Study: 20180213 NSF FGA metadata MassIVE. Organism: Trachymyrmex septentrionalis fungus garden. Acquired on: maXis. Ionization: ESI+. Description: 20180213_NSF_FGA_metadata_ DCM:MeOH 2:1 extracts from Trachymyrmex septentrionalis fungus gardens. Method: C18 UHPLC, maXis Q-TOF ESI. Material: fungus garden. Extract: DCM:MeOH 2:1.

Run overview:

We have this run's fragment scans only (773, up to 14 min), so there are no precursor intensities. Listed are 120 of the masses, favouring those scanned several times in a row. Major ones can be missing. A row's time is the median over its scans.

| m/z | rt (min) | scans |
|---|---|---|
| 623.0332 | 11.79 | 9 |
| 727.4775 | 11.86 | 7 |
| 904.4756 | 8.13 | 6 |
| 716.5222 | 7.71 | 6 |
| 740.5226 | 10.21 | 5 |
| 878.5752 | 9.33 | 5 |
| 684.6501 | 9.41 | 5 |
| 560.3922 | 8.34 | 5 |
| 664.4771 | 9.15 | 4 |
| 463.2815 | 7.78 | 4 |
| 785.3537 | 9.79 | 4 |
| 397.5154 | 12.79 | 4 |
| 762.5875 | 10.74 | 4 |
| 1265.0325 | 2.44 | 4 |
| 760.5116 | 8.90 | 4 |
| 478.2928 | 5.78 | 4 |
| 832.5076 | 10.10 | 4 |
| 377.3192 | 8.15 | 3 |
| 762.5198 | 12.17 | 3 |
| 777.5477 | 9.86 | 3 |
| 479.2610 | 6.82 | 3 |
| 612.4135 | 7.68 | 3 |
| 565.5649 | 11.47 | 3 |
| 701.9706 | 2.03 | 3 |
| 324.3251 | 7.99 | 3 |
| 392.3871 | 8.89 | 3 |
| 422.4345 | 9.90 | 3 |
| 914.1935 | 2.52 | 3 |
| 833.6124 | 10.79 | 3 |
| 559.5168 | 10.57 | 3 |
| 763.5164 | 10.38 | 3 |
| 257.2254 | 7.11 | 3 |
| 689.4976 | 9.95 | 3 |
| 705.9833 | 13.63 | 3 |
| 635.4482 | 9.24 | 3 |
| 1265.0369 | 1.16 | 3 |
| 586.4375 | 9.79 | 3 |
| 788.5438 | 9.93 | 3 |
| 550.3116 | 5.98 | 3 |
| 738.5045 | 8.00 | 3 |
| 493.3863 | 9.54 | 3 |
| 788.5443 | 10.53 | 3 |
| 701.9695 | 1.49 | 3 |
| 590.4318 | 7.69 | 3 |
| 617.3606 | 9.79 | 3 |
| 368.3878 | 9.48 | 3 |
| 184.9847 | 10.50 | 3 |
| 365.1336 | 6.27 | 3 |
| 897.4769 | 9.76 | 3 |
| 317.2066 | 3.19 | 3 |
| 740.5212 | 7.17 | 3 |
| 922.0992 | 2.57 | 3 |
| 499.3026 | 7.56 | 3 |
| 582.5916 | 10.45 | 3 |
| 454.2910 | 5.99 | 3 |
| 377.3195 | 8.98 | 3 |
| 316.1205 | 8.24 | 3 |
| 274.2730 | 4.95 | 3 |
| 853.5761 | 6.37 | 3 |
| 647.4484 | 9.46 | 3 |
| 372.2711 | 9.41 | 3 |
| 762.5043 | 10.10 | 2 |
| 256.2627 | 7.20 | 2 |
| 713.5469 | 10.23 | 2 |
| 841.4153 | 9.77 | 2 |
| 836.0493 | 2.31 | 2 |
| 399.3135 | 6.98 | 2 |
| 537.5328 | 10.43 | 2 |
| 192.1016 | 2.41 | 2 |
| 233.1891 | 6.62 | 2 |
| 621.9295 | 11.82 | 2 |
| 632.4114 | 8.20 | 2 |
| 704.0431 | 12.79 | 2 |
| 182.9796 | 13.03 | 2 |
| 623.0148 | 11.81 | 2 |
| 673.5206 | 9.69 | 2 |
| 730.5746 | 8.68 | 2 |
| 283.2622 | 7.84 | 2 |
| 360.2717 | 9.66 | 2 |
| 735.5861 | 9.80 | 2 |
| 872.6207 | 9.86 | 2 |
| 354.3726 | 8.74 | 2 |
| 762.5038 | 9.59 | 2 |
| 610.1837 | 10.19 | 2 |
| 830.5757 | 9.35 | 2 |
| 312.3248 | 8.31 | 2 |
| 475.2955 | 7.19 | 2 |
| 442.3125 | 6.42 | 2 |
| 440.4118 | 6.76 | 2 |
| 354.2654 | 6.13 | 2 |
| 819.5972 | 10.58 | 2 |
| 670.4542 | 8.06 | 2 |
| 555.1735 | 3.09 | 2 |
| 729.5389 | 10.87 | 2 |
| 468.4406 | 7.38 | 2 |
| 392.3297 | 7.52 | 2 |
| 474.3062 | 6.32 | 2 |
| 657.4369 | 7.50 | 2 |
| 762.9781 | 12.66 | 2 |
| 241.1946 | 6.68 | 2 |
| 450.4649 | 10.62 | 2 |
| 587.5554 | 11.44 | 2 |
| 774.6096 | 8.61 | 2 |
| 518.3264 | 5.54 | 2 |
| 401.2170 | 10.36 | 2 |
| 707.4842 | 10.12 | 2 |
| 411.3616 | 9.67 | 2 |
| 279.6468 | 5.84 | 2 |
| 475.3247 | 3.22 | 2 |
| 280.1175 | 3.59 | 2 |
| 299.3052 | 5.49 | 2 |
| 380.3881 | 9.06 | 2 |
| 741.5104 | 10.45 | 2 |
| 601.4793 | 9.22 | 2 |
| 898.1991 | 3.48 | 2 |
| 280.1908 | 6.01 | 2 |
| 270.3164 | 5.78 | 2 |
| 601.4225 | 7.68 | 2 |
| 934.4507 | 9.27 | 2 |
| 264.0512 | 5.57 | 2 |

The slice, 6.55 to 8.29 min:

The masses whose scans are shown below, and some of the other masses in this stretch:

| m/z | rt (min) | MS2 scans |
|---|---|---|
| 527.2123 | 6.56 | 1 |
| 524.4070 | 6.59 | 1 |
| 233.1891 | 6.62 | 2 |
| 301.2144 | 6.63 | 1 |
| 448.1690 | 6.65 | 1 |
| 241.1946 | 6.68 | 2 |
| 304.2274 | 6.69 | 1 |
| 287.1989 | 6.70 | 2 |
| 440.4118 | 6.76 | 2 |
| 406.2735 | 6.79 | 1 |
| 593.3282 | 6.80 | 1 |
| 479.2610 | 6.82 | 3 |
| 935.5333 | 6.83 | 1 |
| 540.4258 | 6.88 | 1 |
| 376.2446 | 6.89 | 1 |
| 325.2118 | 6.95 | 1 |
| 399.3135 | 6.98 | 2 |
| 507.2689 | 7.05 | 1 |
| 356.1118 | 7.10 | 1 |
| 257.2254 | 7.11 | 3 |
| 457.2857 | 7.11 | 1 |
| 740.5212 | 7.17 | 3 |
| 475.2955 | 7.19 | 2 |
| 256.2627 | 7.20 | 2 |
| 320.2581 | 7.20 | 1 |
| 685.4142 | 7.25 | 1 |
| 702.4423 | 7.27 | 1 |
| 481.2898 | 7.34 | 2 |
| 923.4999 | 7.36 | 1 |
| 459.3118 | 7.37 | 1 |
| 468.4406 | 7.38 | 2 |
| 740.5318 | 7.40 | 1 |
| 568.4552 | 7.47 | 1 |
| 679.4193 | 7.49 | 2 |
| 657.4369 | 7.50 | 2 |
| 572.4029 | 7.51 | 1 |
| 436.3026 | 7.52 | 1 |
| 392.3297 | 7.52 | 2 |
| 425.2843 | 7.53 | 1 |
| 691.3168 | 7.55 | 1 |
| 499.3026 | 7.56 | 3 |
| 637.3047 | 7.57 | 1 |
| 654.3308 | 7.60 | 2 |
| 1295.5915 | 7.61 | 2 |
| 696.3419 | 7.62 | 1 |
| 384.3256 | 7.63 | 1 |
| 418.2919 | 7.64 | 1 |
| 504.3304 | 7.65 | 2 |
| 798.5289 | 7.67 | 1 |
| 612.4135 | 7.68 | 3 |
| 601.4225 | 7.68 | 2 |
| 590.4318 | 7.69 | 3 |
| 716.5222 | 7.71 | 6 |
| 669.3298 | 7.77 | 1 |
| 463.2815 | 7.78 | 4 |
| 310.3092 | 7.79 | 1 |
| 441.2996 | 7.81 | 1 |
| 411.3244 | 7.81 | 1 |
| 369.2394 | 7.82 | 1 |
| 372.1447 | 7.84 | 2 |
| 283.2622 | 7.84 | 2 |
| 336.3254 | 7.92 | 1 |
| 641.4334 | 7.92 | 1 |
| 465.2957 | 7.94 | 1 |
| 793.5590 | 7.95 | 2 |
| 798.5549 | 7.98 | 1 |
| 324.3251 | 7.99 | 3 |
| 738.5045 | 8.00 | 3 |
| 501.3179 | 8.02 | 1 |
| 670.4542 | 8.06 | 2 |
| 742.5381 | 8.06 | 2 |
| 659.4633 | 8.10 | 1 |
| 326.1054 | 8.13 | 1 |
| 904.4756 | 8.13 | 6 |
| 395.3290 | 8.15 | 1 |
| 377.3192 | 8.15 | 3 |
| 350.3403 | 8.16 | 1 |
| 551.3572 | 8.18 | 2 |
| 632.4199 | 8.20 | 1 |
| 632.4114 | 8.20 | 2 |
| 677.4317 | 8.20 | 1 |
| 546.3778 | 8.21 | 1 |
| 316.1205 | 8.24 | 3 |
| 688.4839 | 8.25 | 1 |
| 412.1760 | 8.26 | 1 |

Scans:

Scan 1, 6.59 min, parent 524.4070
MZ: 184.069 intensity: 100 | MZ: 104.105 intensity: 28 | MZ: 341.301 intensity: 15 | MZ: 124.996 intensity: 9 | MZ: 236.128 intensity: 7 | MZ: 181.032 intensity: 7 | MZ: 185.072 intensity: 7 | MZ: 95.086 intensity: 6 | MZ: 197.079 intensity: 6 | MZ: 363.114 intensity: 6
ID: Peaks explained: 104.105 C5H14NO+, 95.086 C7H11+. C27H59NO6P+; most likely C27H58NO6P as [M+H]+. No structure assigned. Much of the strong signal is not assigned to this ion.

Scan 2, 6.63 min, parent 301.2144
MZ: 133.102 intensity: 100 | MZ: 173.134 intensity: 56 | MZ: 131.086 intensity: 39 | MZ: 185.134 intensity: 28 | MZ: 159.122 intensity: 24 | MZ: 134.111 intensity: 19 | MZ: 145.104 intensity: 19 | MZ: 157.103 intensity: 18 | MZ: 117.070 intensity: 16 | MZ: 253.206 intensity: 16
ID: Assigned product ions: 133.102 C10H13+, 131.086 C10H11+, 117.070 C9H9+. Ion formula C20H29O2+; adduct and structure open.

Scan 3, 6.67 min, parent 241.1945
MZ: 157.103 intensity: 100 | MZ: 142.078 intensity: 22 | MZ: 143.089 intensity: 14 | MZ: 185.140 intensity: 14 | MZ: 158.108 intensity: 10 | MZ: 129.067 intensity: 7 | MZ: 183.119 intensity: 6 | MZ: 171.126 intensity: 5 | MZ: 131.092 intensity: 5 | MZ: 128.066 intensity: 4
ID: Best ion formula, uncertain: C18H25+.

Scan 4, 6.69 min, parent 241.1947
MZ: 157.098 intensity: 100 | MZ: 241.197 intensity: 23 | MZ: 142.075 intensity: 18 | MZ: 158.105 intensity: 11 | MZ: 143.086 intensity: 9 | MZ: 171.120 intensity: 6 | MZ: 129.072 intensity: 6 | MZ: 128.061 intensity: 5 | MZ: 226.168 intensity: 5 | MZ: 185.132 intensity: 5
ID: Best ion formula, uncertain: C18H25+. Possibly formed in the source. Much of the strong signal is not assigned to this ion.

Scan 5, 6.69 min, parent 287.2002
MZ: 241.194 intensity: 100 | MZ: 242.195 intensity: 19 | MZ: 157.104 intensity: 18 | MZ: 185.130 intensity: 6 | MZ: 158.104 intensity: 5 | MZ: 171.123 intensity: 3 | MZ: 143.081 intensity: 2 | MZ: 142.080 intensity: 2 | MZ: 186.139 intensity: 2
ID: Best ion formula, uncertain: C19H27O2+. Another ion of the same compound would help confirm this. Estimated probability 0.87.

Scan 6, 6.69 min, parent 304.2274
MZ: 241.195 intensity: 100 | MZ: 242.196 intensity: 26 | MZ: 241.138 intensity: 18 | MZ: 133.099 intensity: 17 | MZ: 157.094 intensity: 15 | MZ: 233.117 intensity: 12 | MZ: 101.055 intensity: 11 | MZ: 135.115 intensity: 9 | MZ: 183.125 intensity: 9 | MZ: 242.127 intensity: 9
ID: Best ion formula, uncertain: C19H30NO2+. Estimated probability 0.88.

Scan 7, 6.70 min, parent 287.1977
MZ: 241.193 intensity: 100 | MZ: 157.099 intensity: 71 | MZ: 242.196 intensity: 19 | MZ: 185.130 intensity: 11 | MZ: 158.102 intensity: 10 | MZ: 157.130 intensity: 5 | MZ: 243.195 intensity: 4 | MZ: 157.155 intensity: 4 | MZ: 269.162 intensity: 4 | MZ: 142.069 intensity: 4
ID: Best ion formula, uncertain: C19H27O2+. Another ion of the same compound would help confirm this. Much of the strong signal is not assigned to this ion.

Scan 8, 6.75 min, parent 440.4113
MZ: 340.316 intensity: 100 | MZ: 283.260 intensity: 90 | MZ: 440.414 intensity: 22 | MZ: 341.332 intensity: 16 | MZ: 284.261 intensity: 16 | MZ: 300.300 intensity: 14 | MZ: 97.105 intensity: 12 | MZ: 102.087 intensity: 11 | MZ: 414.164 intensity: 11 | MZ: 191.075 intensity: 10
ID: Ion formula C27H54NO3+; adduct and structure open. A better scan would help confirm this. Much of the strong signal is not assigned to this ion.

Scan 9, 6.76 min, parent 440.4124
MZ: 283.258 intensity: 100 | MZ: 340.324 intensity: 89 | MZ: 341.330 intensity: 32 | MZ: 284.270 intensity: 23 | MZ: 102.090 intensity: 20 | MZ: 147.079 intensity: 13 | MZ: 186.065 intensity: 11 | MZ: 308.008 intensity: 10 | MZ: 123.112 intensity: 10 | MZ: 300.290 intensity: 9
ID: Best ion formula, uncertain: C27H54NO3+. A better scan would help confirm this.

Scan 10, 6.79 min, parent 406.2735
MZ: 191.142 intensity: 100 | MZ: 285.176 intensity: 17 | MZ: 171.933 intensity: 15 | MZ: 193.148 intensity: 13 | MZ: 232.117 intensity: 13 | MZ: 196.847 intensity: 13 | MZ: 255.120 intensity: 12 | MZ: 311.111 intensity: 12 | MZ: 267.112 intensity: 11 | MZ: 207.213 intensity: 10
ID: Ion formula C27H36NO2+; adduct and structure open. A better scan would help confirm this. Much of the strong signal is not assigned to this ion.

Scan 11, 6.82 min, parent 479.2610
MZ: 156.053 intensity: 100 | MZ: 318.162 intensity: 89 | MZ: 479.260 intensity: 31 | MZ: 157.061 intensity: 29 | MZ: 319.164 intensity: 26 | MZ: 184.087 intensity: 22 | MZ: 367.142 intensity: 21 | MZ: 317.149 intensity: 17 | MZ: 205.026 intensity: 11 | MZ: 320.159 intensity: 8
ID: Best ion formula, uncertain: C25H44NaO3S2+. Estimated probability 0.65.

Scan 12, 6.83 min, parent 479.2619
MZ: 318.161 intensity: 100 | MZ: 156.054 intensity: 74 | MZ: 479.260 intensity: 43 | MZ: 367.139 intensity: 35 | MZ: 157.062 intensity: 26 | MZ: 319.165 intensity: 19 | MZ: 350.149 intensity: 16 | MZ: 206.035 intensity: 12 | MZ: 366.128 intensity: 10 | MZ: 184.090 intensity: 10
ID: Peaks explained: 367.139 C17H28NaO3S2+, 157.062 C9H10NaO+. Best ion formula, uncertain: C25H44NaO3S2+. Estimated probability 0.65.

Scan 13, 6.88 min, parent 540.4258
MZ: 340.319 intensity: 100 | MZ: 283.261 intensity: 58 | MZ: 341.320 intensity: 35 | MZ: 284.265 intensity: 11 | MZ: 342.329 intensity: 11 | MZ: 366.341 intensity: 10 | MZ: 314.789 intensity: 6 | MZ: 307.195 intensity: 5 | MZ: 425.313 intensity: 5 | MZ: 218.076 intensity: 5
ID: Fragment formulas: 340.319 C21H42NO2+, 283.261 C18H35O2+. C31H58NO6+; most likely C31H57NO6 as [M+H]+. No structure assigned. Estimated probability 0.77. Likely class: Fatty Acyls.
Ranked candidates for C31H57NO6 [M+H]+:
  CCCCCCCCCCCCCCCC(=O)OCCN1C(C)(C)CC(OC(=O)CCC(=O)O)CC1(C)C (in silico) 23%
  other 77%

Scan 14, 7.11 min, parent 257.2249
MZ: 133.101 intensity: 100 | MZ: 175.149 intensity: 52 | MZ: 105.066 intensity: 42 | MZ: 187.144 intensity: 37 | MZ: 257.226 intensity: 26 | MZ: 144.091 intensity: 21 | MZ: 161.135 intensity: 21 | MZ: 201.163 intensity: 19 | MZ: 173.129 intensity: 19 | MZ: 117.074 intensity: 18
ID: Best ion formula, uncertain: C19H29+. Possibly formed in the source. Much of the strong signal is not assigned to this ion.

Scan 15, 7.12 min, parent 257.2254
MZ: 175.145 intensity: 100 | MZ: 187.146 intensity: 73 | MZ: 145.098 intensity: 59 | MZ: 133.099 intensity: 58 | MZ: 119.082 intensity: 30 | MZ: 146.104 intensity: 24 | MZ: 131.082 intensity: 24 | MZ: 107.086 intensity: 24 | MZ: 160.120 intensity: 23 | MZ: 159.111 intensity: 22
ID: Low-mass fragments fit 107.086 C8H11+.

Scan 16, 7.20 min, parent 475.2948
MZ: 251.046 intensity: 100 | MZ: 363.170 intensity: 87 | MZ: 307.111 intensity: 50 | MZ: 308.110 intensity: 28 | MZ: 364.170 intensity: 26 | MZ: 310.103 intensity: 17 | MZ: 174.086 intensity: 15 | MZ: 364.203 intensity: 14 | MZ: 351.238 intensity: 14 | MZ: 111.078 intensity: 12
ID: C28H44O4P+; most likely C28H43O4P as [M+H]+. No structure assigned. A better scan would help confirm this. Estimated probability 0.70.
Ranked candidates for C28H43O4P [M+H]+:
  CC(C)(C)CC(C)(C)c1ccc(OP(=O)(O)Oc2ccc(C(C)(C)CC(C)(C)C)cc2)cc1 19%
  bis(4-tert-butylphenyl) 2-ethylhexyl phosphate, CCCCC(CC)COP(=O)(Oc1ccc(C(C)(C)C)cc1)Oc1ccc(C(C)(C)C)cc1 5%
  bis(4-octylphenyl) hydrogen phosphate, CCCCCCCCc1ccc(OP(=O)(O)Oc2ccc(CCCCCCCC)cc2)cc1 3%
  bis(2,4-ditert-butylphenyl) hydrogen phosphate, CC(C)(C)c1ccc(OP(=O)(O)Oc2ccc(C(C)(C)C)cc2C(C)(C)C)c(C(C)(C)C)c1 3%
  other 70%

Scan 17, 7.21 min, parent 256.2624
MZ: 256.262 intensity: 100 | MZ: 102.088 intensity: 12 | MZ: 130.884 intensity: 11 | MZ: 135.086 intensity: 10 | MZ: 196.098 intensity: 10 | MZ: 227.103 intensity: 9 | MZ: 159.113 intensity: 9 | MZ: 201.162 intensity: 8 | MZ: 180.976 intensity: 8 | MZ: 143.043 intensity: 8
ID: Best ion formula, uncertain: C16H34NO+. A better scan would help confirm this.

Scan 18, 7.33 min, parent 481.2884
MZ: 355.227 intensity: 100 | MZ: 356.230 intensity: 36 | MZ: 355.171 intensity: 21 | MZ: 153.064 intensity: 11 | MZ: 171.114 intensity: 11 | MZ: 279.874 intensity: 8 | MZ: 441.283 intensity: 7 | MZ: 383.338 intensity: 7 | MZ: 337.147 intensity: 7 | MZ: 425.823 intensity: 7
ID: C28H42NaO5+; most likely C28H42O5 as [M+Na]+. No structure assigned. A better scan would help confirm this. Estimated probability 0.72.
Ranked candidates for C28H42O5 [M+Na]+:
  Chaxine B, CC(C)C(C)C=CC(C)C1CCC2C(=CC(=O)OC3(C)CCC(O)CC3=O)C(=O)CCC21C 29%
  other 71%

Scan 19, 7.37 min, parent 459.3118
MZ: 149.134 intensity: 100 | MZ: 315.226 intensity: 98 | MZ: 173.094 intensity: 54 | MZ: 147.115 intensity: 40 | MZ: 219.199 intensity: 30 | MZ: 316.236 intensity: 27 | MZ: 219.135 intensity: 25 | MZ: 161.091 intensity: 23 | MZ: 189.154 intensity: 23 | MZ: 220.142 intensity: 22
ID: Best ion formula, uncertain: C28H43O5+. A better scan would help confirm this. Much of the strong signal is not assigned to this ion.

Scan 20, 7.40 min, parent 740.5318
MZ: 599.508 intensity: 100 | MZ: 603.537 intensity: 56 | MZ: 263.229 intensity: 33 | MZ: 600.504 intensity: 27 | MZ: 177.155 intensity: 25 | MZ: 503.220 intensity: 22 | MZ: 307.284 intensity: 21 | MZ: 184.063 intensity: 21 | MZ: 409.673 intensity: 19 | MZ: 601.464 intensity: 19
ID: Neutral losses: C2H8NO4P to 599.508.

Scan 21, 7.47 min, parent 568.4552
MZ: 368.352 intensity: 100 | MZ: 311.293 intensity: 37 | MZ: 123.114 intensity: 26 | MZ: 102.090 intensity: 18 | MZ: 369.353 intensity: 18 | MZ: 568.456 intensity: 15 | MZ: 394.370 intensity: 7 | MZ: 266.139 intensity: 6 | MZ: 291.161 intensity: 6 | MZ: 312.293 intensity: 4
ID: Peaks explained: 394.370 C25H48NO2+, 368.352 C23H46NO2+, 311.293 C20H39O2+, 266.139 C14H20NO4+, 102.090 C5H12NO+. C33H62NO6+; most likely C33H61NO6 as [M+H]+. No structure assigned. Estimated probability 0.82.
Ranked candidates for C33H61NO6 [M+H]+:
  CCCCCCCCCCCCCCCCCC(=O)OCCN1C(C)(C)CC(OC(=O)CCC(=O)O)CC1(C)C (in silico) 21%
  other 79%

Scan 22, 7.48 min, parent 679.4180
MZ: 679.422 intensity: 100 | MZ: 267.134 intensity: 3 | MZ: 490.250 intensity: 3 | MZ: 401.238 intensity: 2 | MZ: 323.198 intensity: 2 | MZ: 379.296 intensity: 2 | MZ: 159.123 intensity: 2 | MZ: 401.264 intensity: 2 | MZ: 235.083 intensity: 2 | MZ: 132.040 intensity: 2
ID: [M+Na]+ of C39H60O8; best candidate, uncertain: CC(C)(C)c1cc(CCC(=O)OCC(CO)(CO)COC(=O)CCc2cc(C(C)(C)C)c(O)c(C(C)(C)C)c2)cc(C(C)(C)C)c1O. Estimated probability 0.59. Likely class: Benzene and substituted derivatives. Another ion of the same compound would help confirm this.

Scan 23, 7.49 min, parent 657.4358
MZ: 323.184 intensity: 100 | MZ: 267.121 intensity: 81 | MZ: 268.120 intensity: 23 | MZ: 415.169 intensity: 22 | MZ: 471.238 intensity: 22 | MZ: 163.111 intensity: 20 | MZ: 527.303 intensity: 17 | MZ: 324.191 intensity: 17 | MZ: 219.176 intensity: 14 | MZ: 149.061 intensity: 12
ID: Appears at about the same time as scan 22, and the two masses fit one molecule, C39H60O8, as [M+Na]+ there and [M+H]+ here. Peaks explained: 323.184 C18H27O5+, 267.121 C14H19O5+. [M+H]+ of C39H60O8; best candidate, uncertain: CC(C)(C)c1cc(CCC(=O)OCC(CO)(CO)COC(=O)CCc2cc(C(C)(C)C)c(O)c(C(C)(C)C)c2)cc(C(C)(C)C)c1O. Estimated probability 0.63. Likely class: Benzene and substituted derivatives.
Ranked candidates for C39H60O8 [M+H]+:
  CC(C)(C)c1cc(CCC(=O)OCC(CO)(CO)COC(=O)CCc2cc(C(C)(C)C)c(O)c(C(C)(C)C)c2)cc(C(C)(C)C)c1O 63%
  CC(C)(C)c1cc(CCC(=O)OCC(C)(COC(=O)CCc2cc(C(C)(C)C)c(O)c(C(C)(C)C)c2)C(O)O)cc(C(C)(C)C)c1O 7%
  other 30%

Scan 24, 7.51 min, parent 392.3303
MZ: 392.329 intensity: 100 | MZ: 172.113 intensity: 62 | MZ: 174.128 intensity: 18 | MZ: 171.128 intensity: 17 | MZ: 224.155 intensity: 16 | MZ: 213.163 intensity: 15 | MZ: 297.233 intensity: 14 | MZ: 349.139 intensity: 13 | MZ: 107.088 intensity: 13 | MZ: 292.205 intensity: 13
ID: Candidate ion formulas, none certain: C28H42N+ 0.36. Low-mass fragments fit 174.128 C12H16N+, 172.113 C12H14N+.

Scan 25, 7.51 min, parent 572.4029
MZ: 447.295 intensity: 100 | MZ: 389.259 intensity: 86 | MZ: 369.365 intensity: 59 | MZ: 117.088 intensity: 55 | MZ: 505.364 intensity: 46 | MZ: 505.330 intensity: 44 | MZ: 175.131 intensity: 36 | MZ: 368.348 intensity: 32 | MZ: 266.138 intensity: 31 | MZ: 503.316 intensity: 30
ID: Best ion formula, uncertain: C27H58NO11+. The call may need more than this one scan. Much of the strong signal is not assigned to this ion.

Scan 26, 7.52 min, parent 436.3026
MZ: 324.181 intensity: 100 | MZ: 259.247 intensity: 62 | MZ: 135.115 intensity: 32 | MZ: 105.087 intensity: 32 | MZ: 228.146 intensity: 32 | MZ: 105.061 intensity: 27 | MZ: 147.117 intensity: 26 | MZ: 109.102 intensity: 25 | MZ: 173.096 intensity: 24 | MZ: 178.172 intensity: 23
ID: Low-mass fragments fit 147.117 C11H15+.

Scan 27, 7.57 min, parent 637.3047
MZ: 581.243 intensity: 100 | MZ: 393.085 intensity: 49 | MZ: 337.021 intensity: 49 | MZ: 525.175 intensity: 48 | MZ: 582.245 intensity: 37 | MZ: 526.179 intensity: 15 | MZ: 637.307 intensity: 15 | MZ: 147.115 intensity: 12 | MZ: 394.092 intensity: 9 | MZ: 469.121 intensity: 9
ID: Peaks explained: 581.243 C29H43O8P2+, 525.175 C25H35O8P2+, 393.085 C15H23O8P2+, 147.115 C11H15+. Best ion formula, uncertain: C33H51O8P2+. Estimated probability 0.58.
Ranked candidates for C33H50O8P2 [M+H]+:
  CC(C)(C)c1ccc(OP2(=O)OCC3(CO2)COP(=O)(Oc2ccc(C(C)(C)C)cc2C(C)(C)C)OC3)c(C(C)(C)C)c1 47%
  other 53%

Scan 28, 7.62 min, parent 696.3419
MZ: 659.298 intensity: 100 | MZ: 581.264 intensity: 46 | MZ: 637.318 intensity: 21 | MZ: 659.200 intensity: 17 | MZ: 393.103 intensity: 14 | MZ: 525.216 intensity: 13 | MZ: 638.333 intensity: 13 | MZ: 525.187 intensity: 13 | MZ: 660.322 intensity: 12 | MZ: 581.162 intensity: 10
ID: Neutral losses: 2 H2O to 660.322.

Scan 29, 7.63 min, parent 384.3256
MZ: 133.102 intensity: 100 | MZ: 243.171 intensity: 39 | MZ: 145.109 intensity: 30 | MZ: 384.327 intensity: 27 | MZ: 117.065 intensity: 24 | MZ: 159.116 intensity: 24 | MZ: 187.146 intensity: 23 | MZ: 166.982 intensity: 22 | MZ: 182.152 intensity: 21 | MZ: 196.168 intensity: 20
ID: Assigned product ions: 196.168 C12H22NO+, 182.152 C11H20NO+, 159.116 C12H15+, 133.102 C10H13+. Best ion formula, uncertain: C26H42NO+. Much of the strong signal is not assigned to this ion.

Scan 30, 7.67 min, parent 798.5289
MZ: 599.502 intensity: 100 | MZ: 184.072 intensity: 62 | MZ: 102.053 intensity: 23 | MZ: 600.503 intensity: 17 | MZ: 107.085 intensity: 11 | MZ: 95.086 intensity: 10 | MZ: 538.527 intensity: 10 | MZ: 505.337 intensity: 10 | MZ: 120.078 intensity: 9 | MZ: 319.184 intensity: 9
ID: Assigned ions: 599.502 C39H67O4+, 184.072 C5H15NO4P+, 102.053 C4H8NO2+. C43H77NO10P+; most likely C43H76NO10P as [M+H]+. No structure assigned. Estimated probability 0.82. Likely class: Glycerophospholipids.

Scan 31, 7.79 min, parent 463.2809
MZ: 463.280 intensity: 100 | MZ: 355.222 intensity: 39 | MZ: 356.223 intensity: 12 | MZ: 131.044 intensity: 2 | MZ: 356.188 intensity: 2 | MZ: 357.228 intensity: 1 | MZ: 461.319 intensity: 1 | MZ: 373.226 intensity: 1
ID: C28H40NaO4+; most likely C28H40O4 as [M+Na]+. No structure assigned. Another ion of the same compound would help confirm this. Estimated probability 0.81.

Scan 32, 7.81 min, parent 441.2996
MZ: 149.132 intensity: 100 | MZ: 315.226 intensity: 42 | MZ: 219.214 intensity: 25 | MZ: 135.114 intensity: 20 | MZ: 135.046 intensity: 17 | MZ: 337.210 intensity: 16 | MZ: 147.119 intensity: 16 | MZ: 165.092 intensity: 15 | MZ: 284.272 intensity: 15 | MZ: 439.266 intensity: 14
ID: Comes out with scan 31, and together they fit one molecule, C28H40O4, as [M+Na]+ there and [M+H]+ here. That would make the ion C28H41O4+.

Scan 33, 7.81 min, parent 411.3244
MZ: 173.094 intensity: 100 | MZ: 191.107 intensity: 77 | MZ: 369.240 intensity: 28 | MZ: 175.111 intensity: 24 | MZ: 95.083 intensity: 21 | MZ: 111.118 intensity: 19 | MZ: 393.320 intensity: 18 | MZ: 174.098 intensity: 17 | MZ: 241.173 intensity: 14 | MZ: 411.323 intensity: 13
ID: Assigned product ions: 191.107 C12H15O2+, 175.111 C12H15O+, 111.118 C8H15+. Ion formula C28H43O2+; adduct and structure open. Much of the strong signal is not assigned to this ion.

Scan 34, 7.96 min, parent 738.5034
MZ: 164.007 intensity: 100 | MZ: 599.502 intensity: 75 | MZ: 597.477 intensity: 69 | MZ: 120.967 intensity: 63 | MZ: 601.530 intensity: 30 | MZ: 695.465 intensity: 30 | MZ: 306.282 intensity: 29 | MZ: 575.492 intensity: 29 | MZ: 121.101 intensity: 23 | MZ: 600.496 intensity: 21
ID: Probably PE 34:2, C39H74NO8P, as [M+Na]+. Estimated probability 0.75.

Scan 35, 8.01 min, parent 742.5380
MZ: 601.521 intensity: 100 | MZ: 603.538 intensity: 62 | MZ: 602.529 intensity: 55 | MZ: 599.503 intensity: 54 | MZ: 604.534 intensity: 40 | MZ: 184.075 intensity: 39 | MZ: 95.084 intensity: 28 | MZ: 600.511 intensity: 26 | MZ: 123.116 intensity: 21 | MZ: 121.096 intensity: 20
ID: Ion formula C41H77NO8P+; adduct and structure open. Estimated probability 0.93. Likely class: Glycerophospholipids. A better scan would help confirm this.

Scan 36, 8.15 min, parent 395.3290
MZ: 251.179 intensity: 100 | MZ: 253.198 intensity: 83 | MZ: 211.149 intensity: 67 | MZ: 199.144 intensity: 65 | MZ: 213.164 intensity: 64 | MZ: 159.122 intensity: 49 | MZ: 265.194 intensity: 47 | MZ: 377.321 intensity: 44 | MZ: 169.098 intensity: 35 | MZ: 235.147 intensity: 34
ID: Assigned ions: 265.194 C20H25+, 251.179 C19H23+, 213.164 C16H21+, 211.149 C16H19+. Best ion formula, uncertain: C28H43O+. Much of the strong signal is not assigned to this ion.

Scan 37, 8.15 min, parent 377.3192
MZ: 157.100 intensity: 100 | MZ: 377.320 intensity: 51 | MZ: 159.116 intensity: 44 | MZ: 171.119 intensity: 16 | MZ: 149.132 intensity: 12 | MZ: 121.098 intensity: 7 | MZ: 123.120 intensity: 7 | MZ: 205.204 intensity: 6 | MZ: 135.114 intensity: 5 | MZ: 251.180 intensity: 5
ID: Fragments: 251.180 C19H23+, 159.116 C12H15+, 157.100 C12H13+, 149.132 C11H17+. Best ion formula, uncertain: C28H41+. Estimated probability 0.74.

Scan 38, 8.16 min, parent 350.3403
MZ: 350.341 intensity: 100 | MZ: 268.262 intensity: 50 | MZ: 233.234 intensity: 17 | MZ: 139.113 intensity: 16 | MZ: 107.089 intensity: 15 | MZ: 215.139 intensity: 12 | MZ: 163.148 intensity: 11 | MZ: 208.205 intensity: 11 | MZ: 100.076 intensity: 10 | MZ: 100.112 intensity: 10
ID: Low-mass fragments fit 163.148 C12H19+, 139.113 C9H15O+, 100.112 C6H14N+.

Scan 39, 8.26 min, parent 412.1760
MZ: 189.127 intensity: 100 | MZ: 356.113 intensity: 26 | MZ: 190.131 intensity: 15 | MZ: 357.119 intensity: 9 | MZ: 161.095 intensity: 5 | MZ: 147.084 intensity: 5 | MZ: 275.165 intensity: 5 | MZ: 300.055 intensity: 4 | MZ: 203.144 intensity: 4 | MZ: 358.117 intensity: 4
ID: Reads as metal adduct ion. Estimated probability 0.54.

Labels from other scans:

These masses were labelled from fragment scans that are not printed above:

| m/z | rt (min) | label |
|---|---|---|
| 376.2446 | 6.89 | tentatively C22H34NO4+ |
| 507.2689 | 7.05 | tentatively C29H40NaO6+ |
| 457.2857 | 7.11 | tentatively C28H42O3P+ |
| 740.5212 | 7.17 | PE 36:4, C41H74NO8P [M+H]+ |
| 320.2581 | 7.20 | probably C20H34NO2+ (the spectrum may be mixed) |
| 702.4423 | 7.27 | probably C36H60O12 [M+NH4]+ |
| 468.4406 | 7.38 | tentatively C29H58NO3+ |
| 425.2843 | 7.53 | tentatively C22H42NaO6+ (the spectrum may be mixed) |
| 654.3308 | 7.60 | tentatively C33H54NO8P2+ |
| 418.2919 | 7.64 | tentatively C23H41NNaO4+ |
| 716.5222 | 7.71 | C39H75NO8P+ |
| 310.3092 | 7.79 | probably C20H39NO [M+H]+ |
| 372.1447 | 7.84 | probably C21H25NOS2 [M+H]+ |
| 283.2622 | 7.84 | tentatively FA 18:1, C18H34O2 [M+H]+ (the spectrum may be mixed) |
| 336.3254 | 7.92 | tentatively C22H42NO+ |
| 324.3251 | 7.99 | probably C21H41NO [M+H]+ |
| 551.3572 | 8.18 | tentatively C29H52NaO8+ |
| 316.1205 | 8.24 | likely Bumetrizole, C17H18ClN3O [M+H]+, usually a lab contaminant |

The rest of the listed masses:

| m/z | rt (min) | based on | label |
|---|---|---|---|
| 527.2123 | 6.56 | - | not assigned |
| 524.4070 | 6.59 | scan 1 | probably C27H58NO6P [M+H]+ (the spectrum may be mixed) |
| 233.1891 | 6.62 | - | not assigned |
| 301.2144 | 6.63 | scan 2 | probably C20H29O2+ |
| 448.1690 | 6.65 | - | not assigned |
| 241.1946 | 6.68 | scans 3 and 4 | tentatively C18H25+ |
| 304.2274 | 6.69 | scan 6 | tentatively C19H30NO2+ |
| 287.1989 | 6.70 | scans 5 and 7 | tentatively C19H27O2+ |
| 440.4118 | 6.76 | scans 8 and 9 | probably C27H54NO3+ (the spectrum may be mixed) |
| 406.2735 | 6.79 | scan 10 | probably C27H36NO2+ (the spectrum may be mixed) |
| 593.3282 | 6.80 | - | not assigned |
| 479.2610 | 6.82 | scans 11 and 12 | tentatively C25H44NaO3S2+ |
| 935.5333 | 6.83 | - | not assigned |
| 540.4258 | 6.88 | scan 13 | probably C31H57NO6 [M+H]+ |
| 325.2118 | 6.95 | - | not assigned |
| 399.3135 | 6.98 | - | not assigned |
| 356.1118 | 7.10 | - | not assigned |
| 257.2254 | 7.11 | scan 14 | tentatively C19H29+ (the spectrum may be mixed) |
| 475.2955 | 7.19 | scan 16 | probably C28H43O4P [M+H]+ |
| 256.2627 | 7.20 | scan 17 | tentatively C16H34NO+ |
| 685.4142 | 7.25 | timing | probably [M+H]+ of the molecule that gives 702.4423 (C36H60O12) |
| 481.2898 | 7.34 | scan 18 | probably C28H42O5 [M+Na]+ |
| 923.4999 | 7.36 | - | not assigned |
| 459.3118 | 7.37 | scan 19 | tentatively C28H43O5+ (the spectrum may be mixed) |
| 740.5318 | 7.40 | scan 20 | not assigned |
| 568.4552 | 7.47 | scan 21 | probably C33H61NO6 [M+H]+ |
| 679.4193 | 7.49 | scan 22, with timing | probably [M+Na]+ of the molecule that gives 657.4369 (C39H60O8), usually a lab contaminant |
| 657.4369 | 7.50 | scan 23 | tentatively CC(C)(C)c1cc(CCC(=O)OCC(CO)(CO)COC(=O)CCc2cc(C(C)(C)C)c(O)c(C(C)(C)C)c2)cc(C(C)(C)C)c1O, C39H60O8 [M+H]+, usually a lab contaminant |
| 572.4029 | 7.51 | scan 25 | tentatively C27H58NO11+ (the spectrum may be mixed) |
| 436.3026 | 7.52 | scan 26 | not assigned |
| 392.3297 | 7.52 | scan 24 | not assigned |
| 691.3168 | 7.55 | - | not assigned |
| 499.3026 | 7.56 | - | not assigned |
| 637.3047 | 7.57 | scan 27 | tentatively C33H51O8P2+ |
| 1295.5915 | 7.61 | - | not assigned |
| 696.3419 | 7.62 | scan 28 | not assigned |
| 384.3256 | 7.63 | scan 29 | tentatively C26H42NO+ (the spectrum may be mixed) |
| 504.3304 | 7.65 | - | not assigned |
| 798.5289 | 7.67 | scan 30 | probably C43H76NO10P [M+H]+ |
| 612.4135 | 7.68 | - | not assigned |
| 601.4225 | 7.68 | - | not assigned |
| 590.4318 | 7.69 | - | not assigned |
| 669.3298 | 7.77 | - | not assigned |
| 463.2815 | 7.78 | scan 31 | probably C28H40O4 [M+Na]+ |
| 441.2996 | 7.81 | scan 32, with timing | probably [M+H]+ of the molecule that gives 463.2815 (C28H40O4) |
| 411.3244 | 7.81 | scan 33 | probably C28H43O2+ (the spectrum may be mixed) |
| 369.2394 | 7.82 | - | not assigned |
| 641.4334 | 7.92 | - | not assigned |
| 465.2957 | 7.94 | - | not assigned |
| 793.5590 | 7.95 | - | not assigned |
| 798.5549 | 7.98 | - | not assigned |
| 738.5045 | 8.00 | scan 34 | likely PE 34:2, C39H74NO8P [M+Na]+ |
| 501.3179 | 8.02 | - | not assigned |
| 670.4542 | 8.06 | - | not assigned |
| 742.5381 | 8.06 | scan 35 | probably C41H77NO8P+ |
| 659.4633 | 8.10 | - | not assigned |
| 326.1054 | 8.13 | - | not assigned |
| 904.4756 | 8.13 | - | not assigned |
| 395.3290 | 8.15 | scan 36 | tentatively C28H43O+ (the spectrum may be mixed) |
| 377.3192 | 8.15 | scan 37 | tentatively C28H41+ |
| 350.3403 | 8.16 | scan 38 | not assigned |
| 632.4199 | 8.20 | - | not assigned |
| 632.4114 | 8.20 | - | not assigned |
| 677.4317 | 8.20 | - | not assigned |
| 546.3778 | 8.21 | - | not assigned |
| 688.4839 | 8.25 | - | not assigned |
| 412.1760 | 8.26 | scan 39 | probably a metal adduct ion |

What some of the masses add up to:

- At 7.27 min, 2 masses probably come from one molecule, C36H60O12: 702.4423 [M+NH4]+ and 685.4142 [M+H]+.
- At 7.50 min, 2 masses probably come from one molecule, tentatively CC(C)(C)c1cc(CCC(=O)OCC(CO)(CO)COC(=O)CCc2cc(C(C)(C)C)c(O)c(C(C)(C)C)c2)cc(C(C)(C)C)c1O (C39H60O8), usually a lab contaminant: 657.4369 [M+H]+ and 679.4193 [M+Na]+.
- At 7.78 min, 2 masses probably come from one molecule, C28H40O4: 463.2815 [M+Na]+ and 441.2996 [M+H]+.